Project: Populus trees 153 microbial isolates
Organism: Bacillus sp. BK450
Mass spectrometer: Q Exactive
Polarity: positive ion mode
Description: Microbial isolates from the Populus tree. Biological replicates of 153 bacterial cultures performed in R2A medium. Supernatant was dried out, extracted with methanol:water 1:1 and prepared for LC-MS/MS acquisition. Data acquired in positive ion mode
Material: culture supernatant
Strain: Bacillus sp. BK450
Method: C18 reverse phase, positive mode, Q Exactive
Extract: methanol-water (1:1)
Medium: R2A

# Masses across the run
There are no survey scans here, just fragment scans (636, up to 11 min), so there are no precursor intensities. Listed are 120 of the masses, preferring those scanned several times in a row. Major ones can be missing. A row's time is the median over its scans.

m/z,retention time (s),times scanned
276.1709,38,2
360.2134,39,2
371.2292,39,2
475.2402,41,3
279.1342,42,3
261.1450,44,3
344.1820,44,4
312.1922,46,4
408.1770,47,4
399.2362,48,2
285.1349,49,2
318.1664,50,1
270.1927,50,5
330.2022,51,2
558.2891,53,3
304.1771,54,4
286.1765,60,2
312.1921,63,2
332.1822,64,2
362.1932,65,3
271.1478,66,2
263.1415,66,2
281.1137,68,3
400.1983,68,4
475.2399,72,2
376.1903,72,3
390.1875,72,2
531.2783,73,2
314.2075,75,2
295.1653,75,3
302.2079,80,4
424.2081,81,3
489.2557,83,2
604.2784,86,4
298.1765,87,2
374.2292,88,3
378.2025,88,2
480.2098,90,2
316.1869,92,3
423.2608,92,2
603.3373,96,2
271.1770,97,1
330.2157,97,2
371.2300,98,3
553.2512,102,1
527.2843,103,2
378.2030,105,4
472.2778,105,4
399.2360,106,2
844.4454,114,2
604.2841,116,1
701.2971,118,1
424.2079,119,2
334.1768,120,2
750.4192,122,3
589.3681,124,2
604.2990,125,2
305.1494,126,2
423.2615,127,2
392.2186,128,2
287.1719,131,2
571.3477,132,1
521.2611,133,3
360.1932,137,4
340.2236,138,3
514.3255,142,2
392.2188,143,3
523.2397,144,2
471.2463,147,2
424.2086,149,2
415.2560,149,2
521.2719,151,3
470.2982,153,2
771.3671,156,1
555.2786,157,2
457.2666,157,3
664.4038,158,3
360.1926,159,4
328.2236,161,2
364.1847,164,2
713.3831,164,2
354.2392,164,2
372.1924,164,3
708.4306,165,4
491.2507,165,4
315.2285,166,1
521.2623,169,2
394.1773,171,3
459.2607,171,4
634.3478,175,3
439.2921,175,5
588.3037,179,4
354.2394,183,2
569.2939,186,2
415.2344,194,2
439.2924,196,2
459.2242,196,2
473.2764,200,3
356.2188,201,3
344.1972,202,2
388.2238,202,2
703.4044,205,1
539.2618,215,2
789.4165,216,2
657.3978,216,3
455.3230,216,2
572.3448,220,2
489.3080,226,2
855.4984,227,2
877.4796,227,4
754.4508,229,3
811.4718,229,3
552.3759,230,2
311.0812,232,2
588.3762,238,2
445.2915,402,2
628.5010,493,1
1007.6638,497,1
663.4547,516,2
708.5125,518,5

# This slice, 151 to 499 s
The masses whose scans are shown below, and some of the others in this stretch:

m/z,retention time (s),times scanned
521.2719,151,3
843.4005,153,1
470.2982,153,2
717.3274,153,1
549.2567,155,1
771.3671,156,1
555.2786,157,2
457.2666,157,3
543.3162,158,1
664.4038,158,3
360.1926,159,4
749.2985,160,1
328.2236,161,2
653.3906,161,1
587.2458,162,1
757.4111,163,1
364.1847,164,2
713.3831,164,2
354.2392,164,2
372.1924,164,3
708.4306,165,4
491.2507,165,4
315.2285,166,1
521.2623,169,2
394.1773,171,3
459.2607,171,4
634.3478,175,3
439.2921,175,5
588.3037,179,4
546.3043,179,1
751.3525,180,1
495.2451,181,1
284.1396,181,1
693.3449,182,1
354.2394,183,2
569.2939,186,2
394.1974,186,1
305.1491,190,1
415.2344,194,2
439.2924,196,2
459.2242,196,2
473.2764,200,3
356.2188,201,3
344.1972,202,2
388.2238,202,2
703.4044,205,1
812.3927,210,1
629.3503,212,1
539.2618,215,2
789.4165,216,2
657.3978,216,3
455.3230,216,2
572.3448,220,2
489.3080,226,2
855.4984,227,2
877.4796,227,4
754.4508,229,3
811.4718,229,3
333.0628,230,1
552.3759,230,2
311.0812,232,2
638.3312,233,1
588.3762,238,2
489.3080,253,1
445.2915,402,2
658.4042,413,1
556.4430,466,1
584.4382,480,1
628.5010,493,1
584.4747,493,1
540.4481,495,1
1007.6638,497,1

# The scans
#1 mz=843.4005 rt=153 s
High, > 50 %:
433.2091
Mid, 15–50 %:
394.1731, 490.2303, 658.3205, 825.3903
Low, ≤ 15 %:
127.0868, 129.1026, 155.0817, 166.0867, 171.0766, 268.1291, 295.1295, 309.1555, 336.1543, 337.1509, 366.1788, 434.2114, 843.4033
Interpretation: Mass differences fit H2O to 825.3903. Fragments with one fitting formula: 171.0766 C7H11N2O3+, 155.0817 C7H11N2O2+, 127.0868 C6H11N2O+.

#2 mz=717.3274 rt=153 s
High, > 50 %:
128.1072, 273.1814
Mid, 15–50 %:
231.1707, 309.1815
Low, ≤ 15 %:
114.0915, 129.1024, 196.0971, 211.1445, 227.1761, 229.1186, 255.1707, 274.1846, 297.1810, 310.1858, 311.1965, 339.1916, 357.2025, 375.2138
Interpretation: Fragments with one fitting formula: 128.1072 C7H14NO+, 114.0915 C6H12NO+. Candidate ion formulas, none certain: C29H53N2O18+ 0.16.

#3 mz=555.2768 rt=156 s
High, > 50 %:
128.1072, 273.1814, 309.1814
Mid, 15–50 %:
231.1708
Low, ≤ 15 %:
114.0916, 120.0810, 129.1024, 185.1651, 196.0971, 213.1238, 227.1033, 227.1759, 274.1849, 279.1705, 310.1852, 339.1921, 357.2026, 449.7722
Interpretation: Mass differences fit C12H20O10 to 231.1708. Fragments with one fitting formula: 128.1072 C7H14NO+, 120.0810 C8H10N+, 114.0916 C6H12NO+.

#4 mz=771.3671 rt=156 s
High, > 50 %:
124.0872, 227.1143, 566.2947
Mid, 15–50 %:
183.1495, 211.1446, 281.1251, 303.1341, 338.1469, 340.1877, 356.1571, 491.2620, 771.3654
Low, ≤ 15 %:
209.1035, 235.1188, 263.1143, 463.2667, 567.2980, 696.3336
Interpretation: Fragments with one fitting formula: 124.0872 C6H10N3+.

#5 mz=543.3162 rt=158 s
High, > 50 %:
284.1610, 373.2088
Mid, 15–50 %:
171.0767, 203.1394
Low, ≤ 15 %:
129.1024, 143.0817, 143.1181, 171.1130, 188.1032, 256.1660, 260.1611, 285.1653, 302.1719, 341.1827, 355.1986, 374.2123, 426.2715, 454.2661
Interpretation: Ion C24H43N6O8+, likely [M+H]+ of C24H42N6O8; structure open. Confidence 0.88.
Fragment ions:
  m/z 143.0817 C6H11N2O2+
  m/z 143.1181 C7H15N2O+
  m/z 171.0767 C7H11N2O3+
  m/z 171.1130 C8H15N2O2+
  m/z 188.1032 C7H14N3O3+
  m/z 203.1394 C9H19N2O3+
  m/z 256.1660 C12H22N3O3+
  m/z 260.1611 C11H22N3O4+
  m/z 284.1610 C13H22N3O4+
  m/z 341.1827 C15H25N4O5+
  m/z 373.2088 C16H29N4O6+
  m/z 426.2715 C20H36N5O5+
  m/z 454.2661 C21H36N5O6+ loss of C3H7NO2

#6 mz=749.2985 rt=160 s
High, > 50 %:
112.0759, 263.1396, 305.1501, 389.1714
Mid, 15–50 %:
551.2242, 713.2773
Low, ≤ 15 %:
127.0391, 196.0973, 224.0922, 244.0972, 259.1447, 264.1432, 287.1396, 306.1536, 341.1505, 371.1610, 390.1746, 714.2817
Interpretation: Mass differences fit 2 H2O to 713.2773. Fragments with one fitting formula: 112.0759 C6H10NO+.

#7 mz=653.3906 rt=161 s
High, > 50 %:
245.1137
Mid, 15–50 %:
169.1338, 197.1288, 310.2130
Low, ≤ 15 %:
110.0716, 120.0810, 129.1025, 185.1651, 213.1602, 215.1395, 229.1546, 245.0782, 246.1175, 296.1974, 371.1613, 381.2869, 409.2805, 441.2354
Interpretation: Tentatively CC(C)CC(NC(=O)C(N)C(C)C)C(=O)N1CCCC1C(=O)NC(C(=O)N1CCCC1C(=O)NC(CCC(=O)O)C(=O)O)C(C)C or a related isomer (C31H52N6O9, [M+H]+). Confidence 0.57.
Fragment ions:
  m/z 169.1338 C9H17N2O+
  m/z 185.1651 C10H21N2O+
  m/z 197.1288 C10H17N2O2+
  m/z 213.1602 C11H21N2O2+
  m/z 245.1137 C10H17N2O5+
  m/z 310.2130 C16H28N3O3+
  m/z 441.2354 C20H33N4O7+

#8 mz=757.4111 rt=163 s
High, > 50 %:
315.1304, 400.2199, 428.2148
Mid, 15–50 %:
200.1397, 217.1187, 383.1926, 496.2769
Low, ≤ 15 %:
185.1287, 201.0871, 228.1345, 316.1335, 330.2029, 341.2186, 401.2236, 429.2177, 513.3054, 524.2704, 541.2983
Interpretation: Not annotated.

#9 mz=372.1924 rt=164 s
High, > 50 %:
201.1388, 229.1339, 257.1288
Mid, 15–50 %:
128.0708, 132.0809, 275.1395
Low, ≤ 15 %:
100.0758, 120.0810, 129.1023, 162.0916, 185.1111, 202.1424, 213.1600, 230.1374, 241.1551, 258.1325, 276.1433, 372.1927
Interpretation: Ion C20H26N3O4+, likely [M+H]+ of C20H25N3O4; structure open. Confidence 0.98.
Fragment ions:
  m/z 120.0810 C8H10N+
  m/z 128.0708 C6H10NO2+
  m/z 132.0809 C9H10N+
  m/z 201.1388 C13H17N2+
  m/z 229.1339 C14H17N2O+
  m/z 257.1288 C15H17N2O2+
  m/z 275.1395 C15H19N2O3+ loss of C5H7NO
  m/z 372.1927 C20H26N3O4+ (precursor)

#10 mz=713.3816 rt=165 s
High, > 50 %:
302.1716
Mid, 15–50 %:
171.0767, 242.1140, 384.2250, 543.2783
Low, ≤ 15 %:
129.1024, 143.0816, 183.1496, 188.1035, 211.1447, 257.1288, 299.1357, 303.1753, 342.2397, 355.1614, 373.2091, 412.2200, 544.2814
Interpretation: Tentative composition C34H54N6NaO9+. This ion alone may not settle the call. Confidence 0.84.
Fragment ions:
  m/z 171.0767 C7H11N2O3+
  m/z 183.1496 C10H19N2O+
  m/z 188.1035 C7H14N3O3+
  m/z 211.1447 C11H19N2O2+
  m/z 242.1140 C10H16N3O4+
  m/z 299.1357 C12H19N4O5+
  m/z 302.1716 C13H24N3O5+

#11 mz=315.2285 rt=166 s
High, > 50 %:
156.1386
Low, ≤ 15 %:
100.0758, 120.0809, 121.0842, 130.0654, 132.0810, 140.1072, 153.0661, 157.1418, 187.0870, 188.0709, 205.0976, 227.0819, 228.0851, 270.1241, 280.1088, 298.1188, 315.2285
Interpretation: Fragments with one fitting formula: 156.1386 C9H18NO+. Candidate ion formulas, none certain: C16H31N2O4+ 0.23.

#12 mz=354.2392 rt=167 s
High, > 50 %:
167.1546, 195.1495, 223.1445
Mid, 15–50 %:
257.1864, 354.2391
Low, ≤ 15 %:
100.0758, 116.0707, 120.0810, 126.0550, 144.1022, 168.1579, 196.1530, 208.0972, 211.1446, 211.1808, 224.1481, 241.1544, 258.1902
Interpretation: Ion C18H32N3O4+, likely [M+H]+ of C18H31N3O4; structure open. Confidence 0.92.
Fragment ions:
  m/z 167.1546 C10H19N2+
  m/z 195.1495 C11H19N2O+
  m/z 223.1445 C12H19N2O2+
  m/z 257.1864 C13H25N2O3+ loss of C5H7NO
  m/z 354.2391 C18H32N3O4+ (precursor)

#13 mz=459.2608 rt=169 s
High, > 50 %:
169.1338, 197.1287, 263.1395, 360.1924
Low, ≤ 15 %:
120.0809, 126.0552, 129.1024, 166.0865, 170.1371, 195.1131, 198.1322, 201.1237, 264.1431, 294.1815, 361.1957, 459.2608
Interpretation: Ion C24H35N4O5+, likely [M+H]+ of C24H34N4O5; structure open. Confidence 0.99.
Fragment ions:
  m/z 126.0552 C6H8NO2+
  m/z 169.1338 C9H17N2O+
  m/z 197.1287 C10H17N2O2+
  m/z 263.1395 C14H19N2O3+
  m/z 360.1924 C19H26N3O4+ loss of C5H9NO
  m/z 459.2608 C24H35N4O5+ (precursor)
Structure candidates for C24H34N4O5 [M+H]+, most likely first:
  23% CC(C)C(N)C(=O)N1CCCC1C(=O)N1CCCC1C(=O)NC(Cc1ccccc1)C(=O)O (in silico)
  77% none of these

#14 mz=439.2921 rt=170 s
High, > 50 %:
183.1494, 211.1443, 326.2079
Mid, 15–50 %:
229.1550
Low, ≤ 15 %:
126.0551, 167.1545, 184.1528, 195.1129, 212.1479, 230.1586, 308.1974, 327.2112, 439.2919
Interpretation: Ion C22H39N4O5+, likely [M+H]+ of C22H38N4O5; structure open. Confidence 1.00.
Fragment ions:
  m/z 126.0551 C6H8NO2+
  m/z 183.1494 C10H19N2O+
  m/z 211.1443 C11H19N2O2+
  m/z 229.1550 C11H21N2O3+
  m/z 326.2079 C16H28N3O4+
  m/z 439.2919 C22H39N4O5+ (precursor)
Structure candidates for C22H38N4O5 [M+H]+, most likely first:
  9% CC(C)CC(N)C(=O)N1CCCC1C(=O)N1CCCC1C(=O)NC(CC(C)C)C(=O)O
  7% CCC(C)C(N)C(=O)N1CCCC1C(=O)N1CCCC1C(=O)NC(CC(C)C)C(=O)O (in silico)
  4% CCC(C)C(NC(=O)C1CCCN1C(=O)C1CCCN1C(=O)C(N)CC(C)C)C(=O)O (in silico)
  4% CCC(C)C(N)C(=O)N1CCCC1C(=O)N1CCCC1C(=O)NC(C(=O)O)C(C)CC (in silico)
  76% none of these

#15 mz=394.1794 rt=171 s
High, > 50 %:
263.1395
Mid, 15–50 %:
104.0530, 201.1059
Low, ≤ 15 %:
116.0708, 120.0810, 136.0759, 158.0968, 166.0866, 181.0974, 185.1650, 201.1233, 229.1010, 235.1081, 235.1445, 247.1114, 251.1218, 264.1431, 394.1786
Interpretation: Level 4: C19H27N3O4S | [M+H]+.
Fragment ions:
  m/z 104.0530 C4H10NS+
  m/z 120.0810 C8H10N+
  m/z 136.0759 C8H10NO+
  m/z 158.0968 C11H12N+
  m/z 166.0866 C9H12NO2+
  m/z 181.0974 C9H13N2O2+
  m/z 185.1650 C10H21N2O+
  m/z 201.1059 C9H17N2OS+
  m/z 235.1445 C13H19N2O2+
  m/z 251.1218 C13H19N2OS+
  m/z 263.1395 C14H19N2O3+
  m/z 394.1786 C19H28N3O4S+ (precursor)

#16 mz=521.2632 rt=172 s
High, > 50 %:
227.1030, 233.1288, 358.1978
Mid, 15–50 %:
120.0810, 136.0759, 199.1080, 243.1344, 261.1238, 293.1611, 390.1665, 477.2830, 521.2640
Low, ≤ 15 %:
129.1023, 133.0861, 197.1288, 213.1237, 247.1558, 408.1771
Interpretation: Ion C25H37N4O8+, likely [M+H]+ of C25H36N4O8; structure open. Confidence 0.99.
Fragment ions:
  m/z 120.0810 C8H10N+
  m/z 133.0861 C6H13O3+
  m/z 136.0759 C8H10NO+
  m/z 197.1288 C10H17N2O2+
  m/z 199.1080 C9H15N2O3+
  m/z 213.1237 C10H17N2O3+
  m/z 227.1030 C10H15N2O4+
  m/z 233.1288 C13H17N2O2+
  m/z 243.1344 C11H19N2O4+
  m/z 247.1558 C13H19N4O+
  m/z 261.1238 C14H17N2O3+
  m/z 358.1978 C16H28N3O6+
  m/z 390.1665 C19H24N3O6+
  m/z 408.1771 C19H26N3O7+
  m/z 521.2640 C25H37N4O8+ (precursor)

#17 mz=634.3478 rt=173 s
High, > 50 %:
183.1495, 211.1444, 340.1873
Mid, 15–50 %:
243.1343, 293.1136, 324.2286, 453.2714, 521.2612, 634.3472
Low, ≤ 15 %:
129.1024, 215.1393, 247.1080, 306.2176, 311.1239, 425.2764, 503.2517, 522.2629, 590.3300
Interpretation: Ion C31H48N5O9+, likely [M+H]+ of C31H47N5O9; structure open. Confidence 0.95.
Fragment ions:
  m/z 183.1495 C10H19N2O+
  m/z 211.1444 C11H19N2O2+
  m/z 215.1393 C10H19N2O3+
  m/z 243.1343 C11H19N2O4+
  m/z 247.1080 C13H15N2O3+
  m/z 293.1136 C14H17N2O5+
  m/z 306.2176 C17H28N3O2+
  m/z 311.1239 C14H19N2O6+
  m/z 324.2286 C17H30N3O3+
  m/z 340.1873 C16H26N3O5+
  m/z 453.2714 C22H37N4O6+
  m/z 503.2517 C25H35N4O7+
  m/z 521.2612 C25H37N4O8+
  m/z 634.3472 C31H48N5O9+ (precursor)

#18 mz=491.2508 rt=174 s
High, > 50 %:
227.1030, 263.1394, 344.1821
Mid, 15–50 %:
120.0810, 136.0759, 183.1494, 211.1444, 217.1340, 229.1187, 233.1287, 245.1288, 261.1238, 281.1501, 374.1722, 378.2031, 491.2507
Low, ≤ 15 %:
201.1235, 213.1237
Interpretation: Ion C24H35N4O7+, likely [M+H]+ of C24H34N4O7; structure open. Confidence 0.97.
Fragment ions:
  m/z 120.0810 C8H10N+
  m/z 136.0759 C8H10NO+
  m/z 183.1494 C10H19N2O+
  m/z 201.1235 C9H17N2O3+
  m/z 211.1444 C11H19N2O2+
  m/z 213.1237 C10H17N2O3+
  m/z 217.1340 C13H17N2O+
  m/z 227.1030 C10H15N2O4+
  m/z 229.1187 C10H17N2O4+
  m/z 233.1287 C13H17N2O2+
  m/z 245.1288 C14H17N2O2+
  m/z 261.1238 C14H17N2O3+
  m/z 263.1394 C14H19N2O3+
  m/z 281.1501 C14H21N2O4+
  m/z 344.1821 C15H26N3O6+
  m/z 374.1722 C19H24N3O5+
  m/z 378.2031 C19H28N3O5+
  m/z 491.2507 C24H35N4O7+ (precursor)

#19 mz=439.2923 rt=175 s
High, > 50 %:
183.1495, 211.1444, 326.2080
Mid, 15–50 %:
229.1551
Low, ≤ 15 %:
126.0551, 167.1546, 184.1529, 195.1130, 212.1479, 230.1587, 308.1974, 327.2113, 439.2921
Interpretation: Ion C22H39N4O5+, likely [M+H]+ of C22H38N4O5; structure open. Confidence 1.00.
Fragment ions:
  m/z 126.0551 C6H8NO2+
  m/z 183.1495 C10H19N2O+
  m/z 211.1444 C11H19N2O2+
  m/z 229.1551 C11H21N2O3+
  m/z 326.2080 C16H28N3O4+
  m/z 439.2921 C22H39N4O5+ (precursor)
Structure candidates for C22H38N4O5 [M+H]+, most likely first:
  9% CC(C)CC(N)C(=O)N1CCCC1C(=O)N1CCCC1C(=O)NC(CC(C)C)C(=O)O
  7% CCC(C)C(N)C(=O)N1CCCC1C(=O)N1CCCC1C(=O)NC(CC(C)C)C(=O)O (in silico)
  4% CCC(C)C(NC(=O)C1CCCN1C(=O)C1CCCN1C(=O)C(N)CC(C)C)C(=O)O (in silico)
  4% CCC(C)C(N)C(=O)N1CCCC1C(=O)N1CCCC1C(=O)NC(C(=O)O)C(C)CC (in silico)
  76% none of these

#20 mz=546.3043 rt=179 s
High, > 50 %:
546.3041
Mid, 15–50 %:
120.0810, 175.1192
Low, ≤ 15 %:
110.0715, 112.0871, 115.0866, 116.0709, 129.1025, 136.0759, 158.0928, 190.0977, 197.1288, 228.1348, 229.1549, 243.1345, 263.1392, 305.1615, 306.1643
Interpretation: Candidate ion formulas, none certain: C23H41FN7O7+ 0.66. If right, neutral C23H40FN7O7, [M+H]+. Under C23H41FN7O7+: fragments: 263.1392 C14H19N2O3+, 229.1549 C11H21N2O3+, 197.1288 C10H17N2O2+, 190.0977 C10H12N3O+, 175.1192 C6H15N4O2+, 158.0928 C6H12N3O2+, 136.0759 C8H10NO+, 120.0810 C8H10N+, 116.0709 C5H10NO2+, 115.0866 C5H11N2O+, 112.0871 C5H10N3+, 110.0715 C5H8N3+.

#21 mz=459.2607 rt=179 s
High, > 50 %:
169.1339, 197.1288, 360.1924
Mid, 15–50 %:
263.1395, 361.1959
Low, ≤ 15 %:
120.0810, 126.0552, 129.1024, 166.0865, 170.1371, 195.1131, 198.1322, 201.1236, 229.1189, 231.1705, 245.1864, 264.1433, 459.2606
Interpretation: Ion C24H35N4O5+, likely [M+H]+ of C24H34N4O5; structure open. Confidence 0.99.
Fragment ions:
  m/z 126.0552 C6H8NO2+
  m/z 169.1339 C9H17N2O+
  m/z 197.1288 C10H17N2O2+
  m/z 263.1395 C14H19N2O3+
  m/z 360.1924 C19H26N3O4+ loss of C5H9NO
  m/z 459.2606 C24H35N4O5+ (precursor)
Structure candidates for C24H34N4O5 [M+H]+, most likely first:
  23% CC(C)C(N)C(=O)N1CCCC1C(=O)N1CCCC1C(=O)NC(Cc1ccccc1)C(=O)O (in silico)
  77% none of these

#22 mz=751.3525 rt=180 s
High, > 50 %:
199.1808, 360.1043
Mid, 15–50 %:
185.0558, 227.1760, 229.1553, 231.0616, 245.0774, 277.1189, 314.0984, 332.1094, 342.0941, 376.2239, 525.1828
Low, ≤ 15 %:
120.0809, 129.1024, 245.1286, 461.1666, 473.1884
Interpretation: Ion C34H51N6O13+, likely [M+H]+ of C34H50N6O13; structure open. Confidence 0.89.
Fragment ions:
  m/z 120.0809 C8H10N+
  m/z 185.0558 C7H9N2O4+
  m/z 199.1808 C11H23N2O+
  m/z 227.1760 C12H23N2O2+
  m/z 229.1553 C11H21N2O3+
  m/z 231.0616 C8H11N2O6+
  m/z 245.0774 C9H13N2O6+
  m/z 245.1286 C14H17N2O2+
  m/z 277.1189 C14H17N2O4+
  m/z 314.0984 C12H16N3O7+
  m/z 332.1094 C12H18N3O8+
  m/z 342.0941 C13H16N3O8+
  m/z 360.1043 C13H18N3O9+
  m/z 376.2239 C20H30N3O4+
  m/z 473.1884 C19H29N4O10+
  m/z 525.1828 C22H29N4O11+

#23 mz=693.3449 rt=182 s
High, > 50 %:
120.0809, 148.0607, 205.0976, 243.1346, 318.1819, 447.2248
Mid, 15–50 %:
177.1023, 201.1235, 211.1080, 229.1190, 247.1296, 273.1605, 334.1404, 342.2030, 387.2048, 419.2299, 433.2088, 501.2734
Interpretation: Fragments with one fitting formula: 148.0607 C5H10NO4+, 120.0809 C8H10N+. Commonly read as 120.0809 (phenylalanine immonium), though other structures fit. Candidate ion formulas, none certain: C31H53N2O15+ 0.14.

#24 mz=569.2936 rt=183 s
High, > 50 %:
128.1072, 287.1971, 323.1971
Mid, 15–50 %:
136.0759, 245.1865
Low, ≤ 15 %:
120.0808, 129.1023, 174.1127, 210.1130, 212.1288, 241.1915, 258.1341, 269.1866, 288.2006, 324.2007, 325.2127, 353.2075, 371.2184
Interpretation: Fragments with one fitting formula: 174.1127 C8H16NO3+, 136.0759 C8H10NO+, 128.1072 C7H14NO+. Commonly read as 136.0759 (tyrosine immonium), though other structures fit.

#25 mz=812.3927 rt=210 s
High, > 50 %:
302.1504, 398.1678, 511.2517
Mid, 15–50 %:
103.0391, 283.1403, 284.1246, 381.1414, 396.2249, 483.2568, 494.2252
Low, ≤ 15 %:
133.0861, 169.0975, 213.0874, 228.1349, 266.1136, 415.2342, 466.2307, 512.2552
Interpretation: Ion C38H54N9O11+, likely [M+H]+ of C38H53N9O11; structure open. Confidence 0.77.
Fragment ions:
  m/z 103.0391 C4H7O3+
  m/z 169.0975 C8H13N2O2+
  m/z 213.0874 C9H13N2O4+
  m/z 228.1349 C10H18N3O3+
  m/z 266.1136 C12H16N3O4+
  m/z 284.1246 C12H18N3O5+
  m/z 302.1504 C16H20N3O3+
  m/z 511.2517 C22H35N6O8+

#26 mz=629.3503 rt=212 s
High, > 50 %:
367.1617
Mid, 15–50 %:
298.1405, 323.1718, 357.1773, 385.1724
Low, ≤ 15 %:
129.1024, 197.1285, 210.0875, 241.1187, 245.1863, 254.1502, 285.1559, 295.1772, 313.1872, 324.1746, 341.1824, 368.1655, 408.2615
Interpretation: Tentative composition C28H49N6O10+. Confidence 0.65.
Fragment ions:
  m/z 197.1285 C10H17N2O2+
  m/z 210.0875 C9H12N3O3+
  m/z 241.1187 C11H17N2O4+
  m/z 245.1863 C12H25N2O3+
  m/z 254.1502 C12H20N3O3+
  m/z 295.1772 C14H23N4O3+
  m/z 298.1405 C13H20N3O5+
  m/z 385.1724 C16H25N4O7+

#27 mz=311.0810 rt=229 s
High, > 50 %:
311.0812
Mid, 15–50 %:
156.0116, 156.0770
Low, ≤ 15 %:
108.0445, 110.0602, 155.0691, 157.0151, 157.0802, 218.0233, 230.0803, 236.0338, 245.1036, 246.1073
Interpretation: Level 2: Sulfadimethoxine | C12H14N4O4S | [M+H]+ | n1c(OC)cc(NS(=O)(=O)c2ccc(N)cc2)nc1OC.
Fragment ions:
  m/z 108.0445 C6H6NO+
  m/z 156.0116 C6H6NO2S+ (*S(=O)(=O)c1ccc(N)cc1)
  m/z 156.0770 C6H10N3O2+ (*Nc1cc(OC)nc(OC)n1)
  m/z 218.0233 C6H8N3O4S+ (*S(=O)(=O)Nc1cc(OC)nc(OC)n1)
  m/z 245.1036 C12H13N4O2+ loss of H2O2S
  m/z 311.0812 C12H15N4O4S+ (precursor)

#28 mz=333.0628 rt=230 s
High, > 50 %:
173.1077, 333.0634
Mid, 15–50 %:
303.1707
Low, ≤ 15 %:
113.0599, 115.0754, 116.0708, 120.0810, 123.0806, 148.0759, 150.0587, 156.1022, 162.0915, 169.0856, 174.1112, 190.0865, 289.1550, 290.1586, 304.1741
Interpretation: Elutes with scan 27, and the two masses fit one molecule, C12H14N4O4S, as [M+H]+ there and [M+Na]+ here. [M+Na]+ of C12H14N4O4S, probably Sulfadimethoxine, COc1cc(NS(=O)(=O)c2ccc(N)cc2)nc(OC)n1. Confidence 0.74. Likely class: Benzene and substituted derivatives. This ion alone may not settle the call.
Fragment ions:
  m/z 113.0599 C6H9O2+
  m/z 115.0754 C6H11O2+
  m/z 116.0708 C5H10NO2+
  m/z 120.0810 C8H10N+
  m/z 123.0806 C8H11O+
  m/z 148.0759 C9H10NO+
  m/z 162.0915 C10H12NO+
  m/z 169.0856 C9H13O3+
  m/z 173.1077 C11H13N2+
  m/z 190.0865 C11H12NO2+
  m/z 333.0634 C12H14N4NaO4S+ (precursor)

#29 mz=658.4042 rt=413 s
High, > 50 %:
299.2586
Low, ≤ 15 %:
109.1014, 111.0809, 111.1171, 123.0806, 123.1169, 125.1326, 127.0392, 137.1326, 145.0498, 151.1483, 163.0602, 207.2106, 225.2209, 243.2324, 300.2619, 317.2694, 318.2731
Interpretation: Tentative composition C30H60NO14+.
Fragment ions:
  m/z 111.1171 C8H15+
  m/z 127.0392 C6H7O3+
  m/z 145.0498 C6H9O4+
  m/z 299.2586 C18H35O3+
  m/z 317.2694 C18H37O4+

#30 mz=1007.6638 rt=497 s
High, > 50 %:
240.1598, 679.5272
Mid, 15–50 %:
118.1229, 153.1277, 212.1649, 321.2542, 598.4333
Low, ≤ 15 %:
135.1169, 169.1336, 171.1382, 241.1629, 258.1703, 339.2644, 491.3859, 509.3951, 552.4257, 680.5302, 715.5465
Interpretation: Tentatively CCCCCCCC(CC(=O)NC(CO)C(=O)NC(CO)CC(C)C)OC(=O)CC(CCCCCCC)OC(=O)CC(CCCCCCC)OC1OC(C)C(O)C(OC2OC(C)C(O)C(O)C2O)C1O or a related isomer (C51H94N2O17, [M+H]+). Confidence 0.52. Likely class: Fatty Acyls.
Fragment ions:
  m/z 118.1229 C6H16NO+
  m/z 153.1277 C10H17O+
  m/z 169.1336 C9H17N2O+
  m/z 171.1382 C10H19O2+
  m/z 212.1649 C12H22NO2+
  m/z 240.1598 C13H22NO3+
  m/z 258.1703 C13H24NO4+
  m/z 321.2542 C19H33N2O2+
  m/z 339.2644 C19H35N2O3+
  m/z 491.3859 C29H51N2O4+
  m/z 509.3951 C29H53N2O5+
  m/z 598.4333 C33H60NO8+
  m/z 679.5272 C39H71N2O7+
  m/z 715.5465 C39H75N2O9+
Structure candidates for C51H94N2O17 [M+H]+, most likely first:
  19% CCCCCCCC(CC(=O)NC(CO)C(=O)NC(CO)CC(C)C)OC(=O)CC(CCCCCCC)OC(=O)CC(CCCCCCC)OC1OC(C)C(O)C(OC2OC(C)C(O)C(O)C2O)C1O
  81% none of these

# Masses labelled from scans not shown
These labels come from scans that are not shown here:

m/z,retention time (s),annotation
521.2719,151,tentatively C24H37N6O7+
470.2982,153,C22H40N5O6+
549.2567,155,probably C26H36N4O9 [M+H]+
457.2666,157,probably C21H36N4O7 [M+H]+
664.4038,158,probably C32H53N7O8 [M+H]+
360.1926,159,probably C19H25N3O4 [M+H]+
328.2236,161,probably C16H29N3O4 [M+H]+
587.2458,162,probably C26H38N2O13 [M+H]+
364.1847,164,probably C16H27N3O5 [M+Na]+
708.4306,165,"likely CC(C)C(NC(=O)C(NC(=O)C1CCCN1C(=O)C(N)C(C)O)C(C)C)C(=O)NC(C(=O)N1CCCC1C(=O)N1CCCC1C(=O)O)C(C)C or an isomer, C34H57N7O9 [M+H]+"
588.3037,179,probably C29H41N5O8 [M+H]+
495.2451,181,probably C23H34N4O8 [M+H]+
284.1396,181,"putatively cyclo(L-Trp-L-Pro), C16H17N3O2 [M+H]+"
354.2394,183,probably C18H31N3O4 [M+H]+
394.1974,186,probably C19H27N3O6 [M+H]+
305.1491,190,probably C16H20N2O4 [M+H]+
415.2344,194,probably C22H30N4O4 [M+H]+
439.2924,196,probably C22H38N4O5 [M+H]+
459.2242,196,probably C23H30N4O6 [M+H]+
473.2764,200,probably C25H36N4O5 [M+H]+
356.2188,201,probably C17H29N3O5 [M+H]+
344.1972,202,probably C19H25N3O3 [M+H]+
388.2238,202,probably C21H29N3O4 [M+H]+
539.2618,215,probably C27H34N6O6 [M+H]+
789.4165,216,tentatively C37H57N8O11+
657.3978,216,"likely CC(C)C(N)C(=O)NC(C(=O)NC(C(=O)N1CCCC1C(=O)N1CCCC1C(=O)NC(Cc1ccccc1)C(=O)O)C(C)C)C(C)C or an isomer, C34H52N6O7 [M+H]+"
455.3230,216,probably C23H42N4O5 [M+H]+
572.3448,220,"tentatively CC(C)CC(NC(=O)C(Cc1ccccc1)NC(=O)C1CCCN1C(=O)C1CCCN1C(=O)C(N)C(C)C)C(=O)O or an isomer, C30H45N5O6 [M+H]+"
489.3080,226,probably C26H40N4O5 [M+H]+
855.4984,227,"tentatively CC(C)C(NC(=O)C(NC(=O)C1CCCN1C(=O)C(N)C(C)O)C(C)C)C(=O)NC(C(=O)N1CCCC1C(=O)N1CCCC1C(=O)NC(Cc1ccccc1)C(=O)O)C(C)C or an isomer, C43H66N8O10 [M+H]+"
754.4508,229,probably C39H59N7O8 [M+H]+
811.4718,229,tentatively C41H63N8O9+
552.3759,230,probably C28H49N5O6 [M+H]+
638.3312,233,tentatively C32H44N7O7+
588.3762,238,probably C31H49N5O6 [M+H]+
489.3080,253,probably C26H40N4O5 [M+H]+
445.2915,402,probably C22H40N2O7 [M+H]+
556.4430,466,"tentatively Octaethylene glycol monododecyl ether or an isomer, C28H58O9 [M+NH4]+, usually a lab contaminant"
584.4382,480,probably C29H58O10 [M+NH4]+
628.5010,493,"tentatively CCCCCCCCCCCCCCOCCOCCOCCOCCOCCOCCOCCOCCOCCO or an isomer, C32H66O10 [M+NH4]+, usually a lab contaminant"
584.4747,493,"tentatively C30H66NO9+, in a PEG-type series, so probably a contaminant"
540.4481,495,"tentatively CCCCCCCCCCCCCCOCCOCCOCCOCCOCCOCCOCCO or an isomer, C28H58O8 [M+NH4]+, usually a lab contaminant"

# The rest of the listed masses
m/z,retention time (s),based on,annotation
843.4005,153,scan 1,unknown
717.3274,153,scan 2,unknown
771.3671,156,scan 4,unknown
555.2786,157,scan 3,unknown
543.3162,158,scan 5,probably C24H42N6O8 [M+H]+
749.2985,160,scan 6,unknown
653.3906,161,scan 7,"tentatively CC(C)CC(NC(=O)C(N)C(C)C)C(=O)N1CCCC1C(=O)NC(C(=O)N1CCCC1C(=O)NC(CCC(=O)O)C(=O)O)C(C)C or an isomer, C31H52N6O9 [M+H]+"
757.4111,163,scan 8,unknown
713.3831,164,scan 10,tentatively C34H54N6NaO9+
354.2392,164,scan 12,probably C18H31N3O4 [M+H]+
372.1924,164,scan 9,probably C20H25N3O4 [M+H]+
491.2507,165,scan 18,probably C24H34N4O7 [M+H]+
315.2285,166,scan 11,unknown
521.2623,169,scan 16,probably C25H36N4O8 [M+H]+
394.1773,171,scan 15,probably C19H27N3O4S [M+H]+
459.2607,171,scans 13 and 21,probably C24H34N4O5 [M+H]+
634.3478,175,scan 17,probably C31H47N5O9 [M+H]+
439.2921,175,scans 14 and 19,probably C22H38N4O5 [M+H]+
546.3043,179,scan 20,unknown
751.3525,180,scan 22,probably C34H50N6O13 [M+H]+
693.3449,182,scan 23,unknown
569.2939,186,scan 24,unknown
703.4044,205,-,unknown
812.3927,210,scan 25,probably C38H53N9O11 [M+H]+
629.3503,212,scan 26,tentatively C28H49N6O10+
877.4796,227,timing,probably [M+Na]+ of the molecule that gives 855.4984 (C43H66N8O10)
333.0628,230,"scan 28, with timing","probably [M+Na]+ of the molecule that gives 311.0812 (putatively Sulfadimethoxine), often an added standard"
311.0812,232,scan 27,"putatively Sulfadimethoxine, C12H14N4O4S [M+H]+, often an added standard"
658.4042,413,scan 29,tentatively C30H60NO14+
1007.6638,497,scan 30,"tentatively CCCCCCCC(CC(=O)NC(CO)C(=O)NC(CO)CC(C)C)OC(=O)CC(CCCCCCC)OC(=O)CC(CCCCCCC)OC1OC(C)C(O)C(OC2OC(C)C(O)C(O)C2O)C1O or an isomer, C51H94N2O17 [M+H]+"

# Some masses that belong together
- At 227 s, 2 masses probably come from one molecule, tentatively CC(C)C(NC(=O)C(NC(=O)C1CCCN1C(=O)C(N)C(C)O)C(C)C)C(=O)NC(C(=O)N1CCCC1C(=O)N1CCCC1C(=O)NC(Cc1ccccc1)C(=O)O)C(C)C or an isomer (C43H66N8O10): 855.4984 [M+H]+ and 877.4796 [M+Na]+.
- At 232 s, 2 masses probably come from one molecule, putatively Sulfadimethoxine (C12H14N4O4S), often an added standard: 311.0812 [M+H]+ and 333.0628 [M+Na]+.